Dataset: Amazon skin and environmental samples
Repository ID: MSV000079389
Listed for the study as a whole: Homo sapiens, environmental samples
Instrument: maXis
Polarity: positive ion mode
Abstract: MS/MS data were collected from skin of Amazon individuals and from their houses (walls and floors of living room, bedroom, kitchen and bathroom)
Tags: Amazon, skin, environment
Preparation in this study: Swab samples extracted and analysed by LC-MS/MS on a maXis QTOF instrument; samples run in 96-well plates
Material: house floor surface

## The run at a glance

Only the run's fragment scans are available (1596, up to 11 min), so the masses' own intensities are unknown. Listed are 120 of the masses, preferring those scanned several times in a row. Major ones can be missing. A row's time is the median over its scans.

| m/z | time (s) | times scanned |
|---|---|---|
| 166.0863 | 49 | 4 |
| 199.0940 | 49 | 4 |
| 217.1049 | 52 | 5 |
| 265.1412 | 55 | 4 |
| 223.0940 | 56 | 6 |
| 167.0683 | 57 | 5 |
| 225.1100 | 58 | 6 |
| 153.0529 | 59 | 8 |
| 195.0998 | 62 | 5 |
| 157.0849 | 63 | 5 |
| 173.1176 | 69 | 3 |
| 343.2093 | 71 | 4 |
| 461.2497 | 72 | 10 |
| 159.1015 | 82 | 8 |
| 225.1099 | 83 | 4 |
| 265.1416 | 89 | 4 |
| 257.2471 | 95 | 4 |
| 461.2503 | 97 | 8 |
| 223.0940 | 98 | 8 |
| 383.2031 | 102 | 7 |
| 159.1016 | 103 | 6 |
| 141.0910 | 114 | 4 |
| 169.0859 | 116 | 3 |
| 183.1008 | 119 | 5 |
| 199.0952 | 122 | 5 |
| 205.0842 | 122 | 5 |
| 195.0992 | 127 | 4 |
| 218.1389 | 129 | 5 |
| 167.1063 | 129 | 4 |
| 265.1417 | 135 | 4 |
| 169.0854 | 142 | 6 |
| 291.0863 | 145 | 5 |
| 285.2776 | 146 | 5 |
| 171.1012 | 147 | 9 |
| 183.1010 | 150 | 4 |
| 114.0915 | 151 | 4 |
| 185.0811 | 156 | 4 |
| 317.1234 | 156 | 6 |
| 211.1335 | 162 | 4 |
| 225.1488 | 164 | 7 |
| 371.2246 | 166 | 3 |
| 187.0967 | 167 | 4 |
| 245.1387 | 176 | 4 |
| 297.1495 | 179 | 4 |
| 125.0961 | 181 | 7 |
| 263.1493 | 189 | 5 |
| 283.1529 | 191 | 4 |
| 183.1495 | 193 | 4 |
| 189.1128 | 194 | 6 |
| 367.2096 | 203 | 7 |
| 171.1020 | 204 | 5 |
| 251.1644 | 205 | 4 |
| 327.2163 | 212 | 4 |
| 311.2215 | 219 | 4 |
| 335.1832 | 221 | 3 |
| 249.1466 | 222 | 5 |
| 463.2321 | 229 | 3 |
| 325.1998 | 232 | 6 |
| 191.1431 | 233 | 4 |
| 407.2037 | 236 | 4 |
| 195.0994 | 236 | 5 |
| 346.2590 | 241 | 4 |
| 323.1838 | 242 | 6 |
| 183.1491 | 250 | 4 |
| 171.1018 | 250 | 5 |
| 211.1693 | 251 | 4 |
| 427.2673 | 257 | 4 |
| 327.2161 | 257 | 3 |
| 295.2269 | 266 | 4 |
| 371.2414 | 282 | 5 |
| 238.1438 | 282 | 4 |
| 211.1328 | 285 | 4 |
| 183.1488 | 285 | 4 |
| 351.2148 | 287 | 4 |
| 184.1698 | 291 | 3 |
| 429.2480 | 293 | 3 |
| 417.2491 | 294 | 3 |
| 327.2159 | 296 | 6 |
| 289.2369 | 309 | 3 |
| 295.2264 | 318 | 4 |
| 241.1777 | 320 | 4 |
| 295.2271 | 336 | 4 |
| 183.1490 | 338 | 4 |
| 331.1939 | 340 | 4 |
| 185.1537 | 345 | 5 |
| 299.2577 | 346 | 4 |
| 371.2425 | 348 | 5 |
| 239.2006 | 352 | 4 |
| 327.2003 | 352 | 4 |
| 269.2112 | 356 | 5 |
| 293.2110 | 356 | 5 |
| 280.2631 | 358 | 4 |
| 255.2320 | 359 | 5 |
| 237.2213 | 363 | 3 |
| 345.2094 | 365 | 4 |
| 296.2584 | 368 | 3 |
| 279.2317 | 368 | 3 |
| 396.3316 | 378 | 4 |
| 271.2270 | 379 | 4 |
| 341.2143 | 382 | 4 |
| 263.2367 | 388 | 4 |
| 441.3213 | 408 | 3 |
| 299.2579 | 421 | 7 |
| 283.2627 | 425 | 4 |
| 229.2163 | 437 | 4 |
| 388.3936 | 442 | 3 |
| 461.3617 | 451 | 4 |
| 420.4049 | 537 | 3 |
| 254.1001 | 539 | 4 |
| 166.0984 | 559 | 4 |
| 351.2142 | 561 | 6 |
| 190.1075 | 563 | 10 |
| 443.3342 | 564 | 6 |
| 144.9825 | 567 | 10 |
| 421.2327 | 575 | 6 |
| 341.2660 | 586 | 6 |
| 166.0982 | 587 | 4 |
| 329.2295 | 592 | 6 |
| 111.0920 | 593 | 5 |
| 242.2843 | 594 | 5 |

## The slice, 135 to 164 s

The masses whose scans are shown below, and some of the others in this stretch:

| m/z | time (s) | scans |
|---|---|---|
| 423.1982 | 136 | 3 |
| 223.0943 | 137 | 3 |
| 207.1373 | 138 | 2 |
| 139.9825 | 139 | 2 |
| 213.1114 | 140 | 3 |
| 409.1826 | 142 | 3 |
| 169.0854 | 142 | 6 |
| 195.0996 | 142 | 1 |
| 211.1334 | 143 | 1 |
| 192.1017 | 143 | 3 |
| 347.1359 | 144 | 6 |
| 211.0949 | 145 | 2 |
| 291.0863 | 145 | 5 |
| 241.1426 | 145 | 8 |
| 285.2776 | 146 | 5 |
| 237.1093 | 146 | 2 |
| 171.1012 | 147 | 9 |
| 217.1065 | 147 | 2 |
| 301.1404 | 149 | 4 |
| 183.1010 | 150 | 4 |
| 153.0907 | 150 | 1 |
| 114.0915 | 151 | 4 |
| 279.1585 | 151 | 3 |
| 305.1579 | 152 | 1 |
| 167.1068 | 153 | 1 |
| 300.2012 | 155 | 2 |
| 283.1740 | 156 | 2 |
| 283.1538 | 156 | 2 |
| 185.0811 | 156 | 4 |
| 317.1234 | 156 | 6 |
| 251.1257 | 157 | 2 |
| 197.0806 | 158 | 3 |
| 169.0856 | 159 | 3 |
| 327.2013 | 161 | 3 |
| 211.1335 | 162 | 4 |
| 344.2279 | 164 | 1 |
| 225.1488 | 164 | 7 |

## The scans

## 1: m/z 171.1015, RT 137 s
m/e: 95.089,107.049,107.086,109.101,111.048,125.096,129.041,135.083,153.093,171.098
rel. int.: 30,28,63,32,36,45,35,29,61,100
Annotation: Losses from the precursor: CH2O2 to 125.096, CH2O2 + H2O to 107.086. Low-mass fragments fit 109.101 C8H13+, 107.086 C8H11+.

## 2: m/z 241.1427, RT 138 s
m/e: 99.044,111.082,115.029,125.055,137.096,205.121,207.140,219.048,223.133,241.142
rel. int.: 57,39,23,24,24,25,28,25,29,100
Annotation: Best ion formula, uncertain: C13H21O4+. This scan alone may not settle the call. Some main peaks are unassigned, so the spectrum may be mixed.

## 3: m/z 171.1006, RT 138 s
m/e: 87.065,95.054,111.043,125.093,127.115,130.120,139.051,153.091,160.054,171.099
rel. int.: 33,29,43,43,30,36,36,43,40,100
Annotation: Losses from the precursor: H2O to 153.091.

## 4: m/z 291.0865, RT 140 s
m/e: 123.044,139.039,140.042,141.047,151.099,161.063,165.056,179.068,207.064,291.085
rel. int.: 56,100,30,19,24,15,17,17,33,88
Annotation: Ion formula C15H15O6+; adduct and structure open.

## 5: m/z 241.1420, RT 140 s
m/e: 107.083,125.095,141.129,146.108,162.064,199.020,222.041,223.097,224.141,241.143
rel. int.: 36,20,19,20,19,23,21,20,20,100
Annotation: Best ion formula, uncertain: C13H21O4+. This scan alone may not settle the call. Some main peaks are unassigned, so the spectrum may be mixed.

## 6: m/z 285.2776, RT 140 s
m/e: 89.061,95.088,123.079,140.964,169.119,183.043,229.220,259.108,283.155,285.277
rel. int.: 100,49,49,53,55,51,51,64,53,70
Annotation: Best ion formula, uncertain: C18H37O2+. This scan alone may not settle the call. Some main peaks are unassigned, so the spectrum may be mixed.

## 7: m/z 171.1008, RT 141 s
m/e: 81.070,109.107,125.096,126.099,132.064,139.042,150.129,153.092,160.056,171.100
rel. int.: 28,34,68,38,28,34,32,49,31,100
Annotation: Ion formula C9H15O3+; adduct and structure open. This scan alone may not settle the call. Some main peaks are unassigned, so the spectrum may be mixed.

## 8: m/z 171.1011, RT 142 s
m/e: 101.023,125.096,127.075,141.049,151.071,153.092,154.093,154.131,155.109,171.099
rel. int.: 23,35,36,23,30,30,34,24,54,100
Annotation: Losses from the precursor: CH2O2 to 125.096. Low-mass fragments fit 101.023 C4H5O3+.

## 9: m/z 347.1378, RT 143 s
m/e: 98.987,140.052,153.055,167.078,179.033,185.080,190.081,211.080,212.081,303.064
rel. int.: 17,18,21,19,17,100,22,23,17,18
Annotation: Low-mass fragments fit 153.055 C8H9O3+.

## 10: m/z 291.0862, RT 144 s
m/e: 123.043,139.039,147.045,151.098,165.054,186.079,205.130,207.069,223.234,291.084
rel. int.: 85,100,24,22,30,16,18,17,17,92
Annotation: [M+H]+ of C15H14O6; a weak lead is epicatechin, Oc1cc(O)c2c(c1)OC(c1ccc(O)c(O)c1)C(O)C2 or something close to it.

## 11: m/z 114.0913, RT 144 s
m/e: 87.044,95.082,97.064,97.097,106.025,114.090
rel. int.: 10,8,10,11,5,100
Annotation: Ion formula C6H12NO+; adduct and structure open.

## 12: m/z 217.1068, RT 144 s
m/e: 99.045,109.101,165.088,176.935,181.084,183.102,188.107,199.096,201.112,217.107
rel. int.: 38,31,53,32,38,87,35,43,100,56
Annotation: Best ion formula, uncertain: C10H17O5+. Some main peaks are unassigned, so the spectrum may be mixed.

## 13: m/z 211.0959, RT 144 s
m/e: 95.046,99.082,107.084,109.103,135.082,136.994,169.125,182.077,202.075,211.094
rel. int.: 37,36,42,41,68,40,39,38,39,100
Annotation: Best ion formula, uncertain: C9H16NaO4+. This scan alone may not settle the call. Some main peaks are unassigned, so the spectrum may be mixed.

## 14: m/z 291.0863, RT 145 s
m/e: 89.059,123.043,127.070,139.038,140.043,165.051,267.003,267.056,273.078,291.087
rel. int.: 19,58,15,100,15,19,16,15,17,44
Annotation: Ion formula C15H15O6+; adduct and structure open.

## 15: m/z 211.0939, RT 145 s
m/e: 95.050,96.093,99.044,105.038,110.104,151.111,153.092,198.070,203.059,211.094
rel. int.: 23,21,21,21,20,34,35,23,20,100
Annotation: Best ion formula, uncertain: C9H16NaO4+. This scan alone may not settle the call.

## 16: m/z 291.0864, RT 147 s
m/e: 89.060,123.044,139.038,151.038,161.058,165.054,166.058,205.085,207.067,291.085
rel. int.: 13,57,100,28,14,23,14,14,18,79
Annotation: Ion formula C15H15O6+; adduct and structure open. Class: Flavonoids.
Peak assignments: 291.085 = precursor | 205.085 = C12H13O3+ (loss of C3H2O3) | 165.054 = C9H9O3+ | 151.038 = C8H7O3+ | 139.038 = C7H7O3+ | 123.044 = C7H7O2+ | 89.060 = C4H9O2+
Chance of each structure for C15H14O6 [M+H]+: 0.24 epicatechin, Oc1cc(O)c2c(c1)OC(c1ccc(O)c(O)c1)C(O)C2 | 0.06 2-(2,3-dihydroxyphenyl)-3,4-dihydro-2H-chromene-3,5,7-triol, Oc1cc(O)c2c(c1)OC(c1cccc(O)c1O)C(O)C2 | 0.70 not listed

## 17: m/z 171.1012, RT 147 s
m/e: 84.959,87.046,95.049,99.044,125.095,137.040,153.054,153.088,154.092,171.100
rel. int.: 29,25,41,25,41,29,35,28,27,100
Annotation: Losses from the precursor: CH2O2 to 125.095. Low-mass fragments fit 99.044 C5H7O2+.

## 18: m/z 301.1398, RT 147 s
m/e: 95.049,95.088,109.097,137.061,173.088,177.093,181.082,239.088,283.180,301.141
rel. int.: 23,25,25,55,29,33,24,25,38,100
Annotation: Best ion formula, uncertain: C16H22NaO4+. This scan alone may not settle the call. Some main peaks are unassigned, so the spectrum may be mixed.

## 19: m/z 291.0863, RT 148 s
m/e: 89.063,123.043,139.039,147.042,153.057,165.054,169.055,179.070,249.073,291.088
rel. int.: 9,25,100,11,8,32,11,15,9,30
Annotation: Ion formula C15H15O6+; adduct and structure open. Class: Flavonoids.
Peak assignments: 291.088 = precursor | 179.070 = C10H11O3+ | 165.054 = C9H9O3+ | 139.039 = C7H7O3+
Chance of each structure for C15H14O6 [M+H]+: 0.24 epicatechin, Oc1cc(O)c2c(c1)OC(c1ccc(O)c(O)c1)C(O)C2 | 0.04 3`,4,4`,5,7-Pentahydroxyflavan, Oc1cc(O)c2c(c1)OC(c1ccc(O)c(O)c1)CC2O | 0.72 not listed

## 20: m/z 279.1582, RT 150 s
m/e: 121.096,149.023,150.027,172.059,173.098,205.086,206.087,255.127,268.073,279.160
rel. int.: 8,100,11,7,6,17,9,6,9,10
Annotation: Best ion formula, uncertain: C16H23O4+. Class: Benzene and substituted derivatives.
Peak assignments: 279.160 = precursor | 205.086 = C12H13O3+ (loss of C4H10O) | 149.023 = C8H5O3+
Chance of each structure for C16H22O4 [M+H]+: 0.24 Dibutyl phthalate, CCCCOC(=O)c1ccccc1C(=O)OCCCC | 0.76 not listed

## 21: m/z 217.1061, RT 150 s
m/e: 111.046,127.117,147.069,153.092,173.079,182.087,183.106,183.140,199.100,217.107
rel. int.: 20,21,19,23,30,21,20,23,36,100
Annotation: Best ion formula, uncertain: C10H17O5+. This ion alone may not settle the call. Some main peaks are unassigned, so the spectrum may be mixed.

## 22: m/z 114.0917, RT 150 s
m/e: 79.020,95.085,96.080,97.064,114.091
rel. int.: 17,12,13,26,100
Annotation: C6H12NO+; most likely C6H11NO as [M+H]+. No structure assigned.
Peak assignments: 114.091 = precursor | 97.064 = C6H9O+ (loss of NH3) | 96.080 = C6H10N+ (loss of H2O)
Chance of each structure for C6H11NO [M+H]+: 0.09 1-imino-4-methylpentan-3-one, CC(C)C(=O)CC=N | 0.04 N,2-dimethylbut-2-enamide, CC=C(C)C(=O)NC | 0.03 1-amino-2-methylpent-1-en-3-one, CCC(=O)C(C)=CN | 0.84 not listed

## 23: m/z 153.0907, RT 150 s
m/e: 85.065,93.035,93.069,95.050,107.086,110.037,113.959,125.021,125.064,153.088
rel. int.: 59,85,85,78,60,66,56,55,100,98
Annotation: Best ion formula, uncertain: C9H13O2+.

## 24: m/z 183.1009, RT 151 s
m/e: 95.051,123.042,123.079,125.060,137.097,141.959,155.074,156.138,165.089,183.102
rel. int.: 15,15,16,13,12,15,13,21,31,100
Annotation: Best ion formula, uncertain: C10H15O3+.

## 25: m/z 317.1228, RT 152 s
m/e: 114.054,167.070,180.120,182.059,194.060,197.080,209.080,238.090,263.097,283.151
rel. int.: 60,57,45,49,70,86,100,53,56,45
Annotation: Best ion formula, uncertain: C14H21O8+. This scan alone may not settle the call. Some main peaks are unassigned, so the spectrum may be mixed.

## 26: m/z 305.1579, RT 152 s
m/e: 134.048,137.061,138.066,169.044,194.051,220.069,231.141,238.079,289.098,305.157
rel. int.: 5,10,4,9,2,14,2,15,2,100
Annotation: Best ion formula, uncertain: C12H26NaO7+. This ion alone may not settle the call.

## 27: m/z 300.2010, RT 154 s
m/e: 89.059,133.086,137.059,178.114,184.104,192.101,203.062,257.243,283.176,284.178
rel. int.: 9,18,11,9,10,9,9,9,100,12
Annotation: [M+NH4]+ of C12H26O7, probably Hexaethylene glycol, OCCOCCOCCOCCOCCOCCO. This scan alone may not settle the call.
Peak assignments: 283.176 = C12H27O7+ (loss of NH3) | 137.059 = C8H9O2+ | 133.086 = C6H13O3+ | 89.059 = C4H9O2+
Chance of each structure for C12H26O7 [M+NH4]+: 0.80 Hexaethylene glycol, OCCOCCOCCOCCOCCOCCO | 0.20 not listed

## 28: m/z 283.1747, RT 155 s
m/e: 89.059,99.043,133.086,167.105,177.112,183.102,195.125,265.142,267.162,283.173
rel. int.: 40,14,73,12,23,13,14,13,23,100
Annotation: Elutes with scan 27, and together they fit one molecule, C12H26O7, as [M+NH4]+ there and [M+H]+ here. [M+H]+ of C12H26O7; best candidate, uncertain: Hexaethylene glycol, OCCOCCOCCOCCOCCOCCO.
Peak assignments: 283.173 = precursor | 183.102 = C10H15O3+ | 177.112 = C8H17O4+ | 133.086 = C6H13O3+ | 99.043 = C5H7O2+ | 89.059 = C4H9O2+
Chance of each structure for C12H26O7 [M+H]+: 0.62 Hexaethylene glycol, OCCOCCOCCOCCOCCOCCO | 0.38 not listed

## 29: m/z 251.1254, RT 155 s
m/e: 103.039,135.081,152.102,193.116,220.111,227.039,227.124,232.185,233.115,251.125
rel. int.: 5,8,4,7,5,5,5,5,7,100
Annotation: Best ion formula, uncertain: C12H20NaO4+.

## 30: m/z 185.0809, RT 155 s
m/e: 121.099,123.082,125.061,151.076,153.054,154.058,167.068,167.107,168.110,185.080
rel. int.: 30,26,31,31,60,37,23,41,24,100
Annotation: C9H13O4+; most likely C9H12O4 as [M+H]+. No structure assigned.

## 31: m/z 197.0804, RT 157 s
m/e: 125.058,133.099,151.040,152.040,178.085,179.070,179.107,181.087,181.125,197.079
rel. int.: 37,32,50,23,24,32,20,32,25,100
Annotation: Losses from the precursor: H2O to 179.070.

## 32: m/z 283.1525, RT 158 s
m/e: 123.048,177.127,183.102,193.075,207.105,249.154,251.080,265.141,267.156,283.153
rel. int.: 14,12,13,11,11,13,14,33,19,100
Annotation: Best ion formula, uncertain: C15H23O5+. This scan alone may not settle the call.

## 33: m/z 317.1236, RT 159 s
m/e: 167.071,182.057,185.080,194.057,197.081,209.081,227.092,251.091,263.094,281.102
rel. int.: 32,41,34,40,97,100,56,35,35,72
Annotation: Ion formula C14H21O8+; adduct and structure open.
Peak assignments: 281.102 = C14H17O6+ (loss of 2 H2O) | 251.091 = C13H15O5+ | 227.092 = C11H15O5+ (loss of C3H6O3) | 209.081 = C11H13O4+ | 197.081 = C10H13O4+ | 194.057 = C10H10O4+• | 185.080 = C9H13O4+ | 182.057 = C9H10O4+• | 167.071 = C9H11O3+

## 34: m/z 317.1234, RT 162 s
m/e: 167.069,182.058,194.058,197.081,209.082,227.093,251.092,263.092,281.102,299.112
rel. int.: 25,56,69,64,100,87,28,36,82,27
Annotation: Ion formula C14H21O8+; adduct and structure open.
Peak assignments: 299.112 = C14H19O7+ (loss of H2O) | 281.102 = C14H17O6+ (loss of 2 H2O) | 263.092 = C14H15O5+ (loss of 3 H2O) | 251.092 = C13H15O5+ | 227.093 = C11H15O5+ (loss of C3H6O3) | 209.082 = C11H13O4+ | 197.081 = C10H13O4+ | 194.058 = C10H10O4+• | 182.058 = C9H10O4+•

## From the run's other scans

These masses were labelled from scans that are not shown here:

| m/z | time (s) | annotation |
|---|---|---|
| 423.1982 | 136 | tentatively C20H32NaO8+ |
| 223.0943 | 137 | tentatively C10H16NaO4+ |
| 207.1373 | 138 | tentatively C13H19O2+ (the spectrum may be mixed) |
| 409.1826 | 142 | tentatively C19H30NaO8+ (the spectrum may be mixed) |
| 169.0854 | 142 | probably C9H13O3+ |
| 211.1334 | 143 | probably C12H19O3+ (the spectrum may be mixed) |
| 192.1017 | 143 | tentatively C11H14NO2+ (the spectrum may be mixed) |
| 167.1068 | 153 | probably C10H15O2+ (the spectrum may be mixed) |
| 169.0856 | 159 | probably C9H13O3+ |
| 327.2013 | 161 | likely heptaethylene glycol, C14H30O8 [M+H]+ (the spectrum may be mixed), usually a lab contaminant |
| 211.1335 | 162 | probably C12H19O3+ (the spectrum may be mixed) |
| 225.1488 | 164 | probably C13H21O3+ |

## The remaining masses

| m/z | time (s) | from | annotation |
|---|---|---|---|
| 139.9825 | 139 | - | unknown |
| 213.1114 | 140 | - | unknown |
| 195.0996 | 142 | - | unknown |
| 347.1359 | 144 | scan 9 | unknown |
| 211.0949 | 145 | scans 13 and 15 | tentatively C9H16NaO4+ (the spectrum may be mixed) |
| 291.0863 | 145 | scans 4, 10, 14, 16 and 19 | tentatively epicatechin or an isomer, C15H14O6 [M+H]+ |
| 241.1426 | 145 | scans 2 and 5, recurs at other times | tentatively C13H21O4+ (the spectrum may be mixed) (perhaps background, or a peak's tail) |
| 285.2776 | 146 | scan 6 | tentatively C18H37O2+ (the spectrum may be mixed) |
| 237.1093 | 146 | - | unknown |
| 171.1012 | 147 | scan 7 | probably C9H15O3+ (the spectrum may be mixed) |
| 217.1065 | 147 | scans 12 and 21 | tentatively C10H17O5+ (the spectrum may be mixed) |
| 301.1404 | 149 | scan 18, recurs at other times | tentatively C16H22NaO4+ (the spectrum may be mixed) (perhaps background, or a peak's tail) |
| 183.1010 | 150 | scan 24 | tentatively C10H15O3+ |
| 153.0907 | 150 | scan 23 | tentatively C9H13O2+ |
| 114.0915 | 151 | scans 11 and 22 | probably C6H11NO [M+H]+ |
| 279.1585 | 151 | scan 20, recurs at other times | tentatively C16H23O4+ (perhaps background, or a peak's tail) |
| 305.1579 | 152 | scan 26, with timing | probably [M+Na]+ of the molecule that gives 300.2012 (likely Hexaethylene glycol), usually a lab contaminant |
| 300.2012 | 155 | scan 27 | likely Hexaethylene glycol, C12H26O7 [M+NH4]+, usually a lab contaminant |
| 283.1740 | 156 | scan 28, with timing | probably [M+H]+ of the molecule that gives 300.2012 (likely Hexaethylene glycol), usually a lab contaminant |
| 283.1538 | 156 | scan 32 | tentatively C15H23O5+ |
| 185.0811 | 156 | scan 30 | probably C9H12O4 [M+H]+ |
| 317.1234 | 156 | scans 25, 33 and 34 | tentatively C14H21O8+ (the spectrum may be mixed) |
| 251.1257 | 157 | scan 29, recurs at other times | tentatively C12H20NaO4+ (perhaps background, or a peak's tail) |
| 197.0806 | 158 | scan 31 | unknown |
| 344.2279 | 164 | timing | probably [M+NH4]+ of the molecule that gives 327.2013 (likely heptaethylene glycol), usually a lab contaminant |

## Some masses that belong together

- At 155 s, 3 masses probably come from one molecule, likely Hexaethylene glycol (C12H26O7), usually a lab contaminant: 300.2012 [M+NH4]+, 283.1740 [M+H]+ and 305.1579 [M+Na]+.
- At 161 s, 2 masses probably come from one molecule, likely heptaethylene glycol (C14H30O8), usually a lab contaminant: 327.2013 [M+H]+ and 344.2279 [M+NH4]+.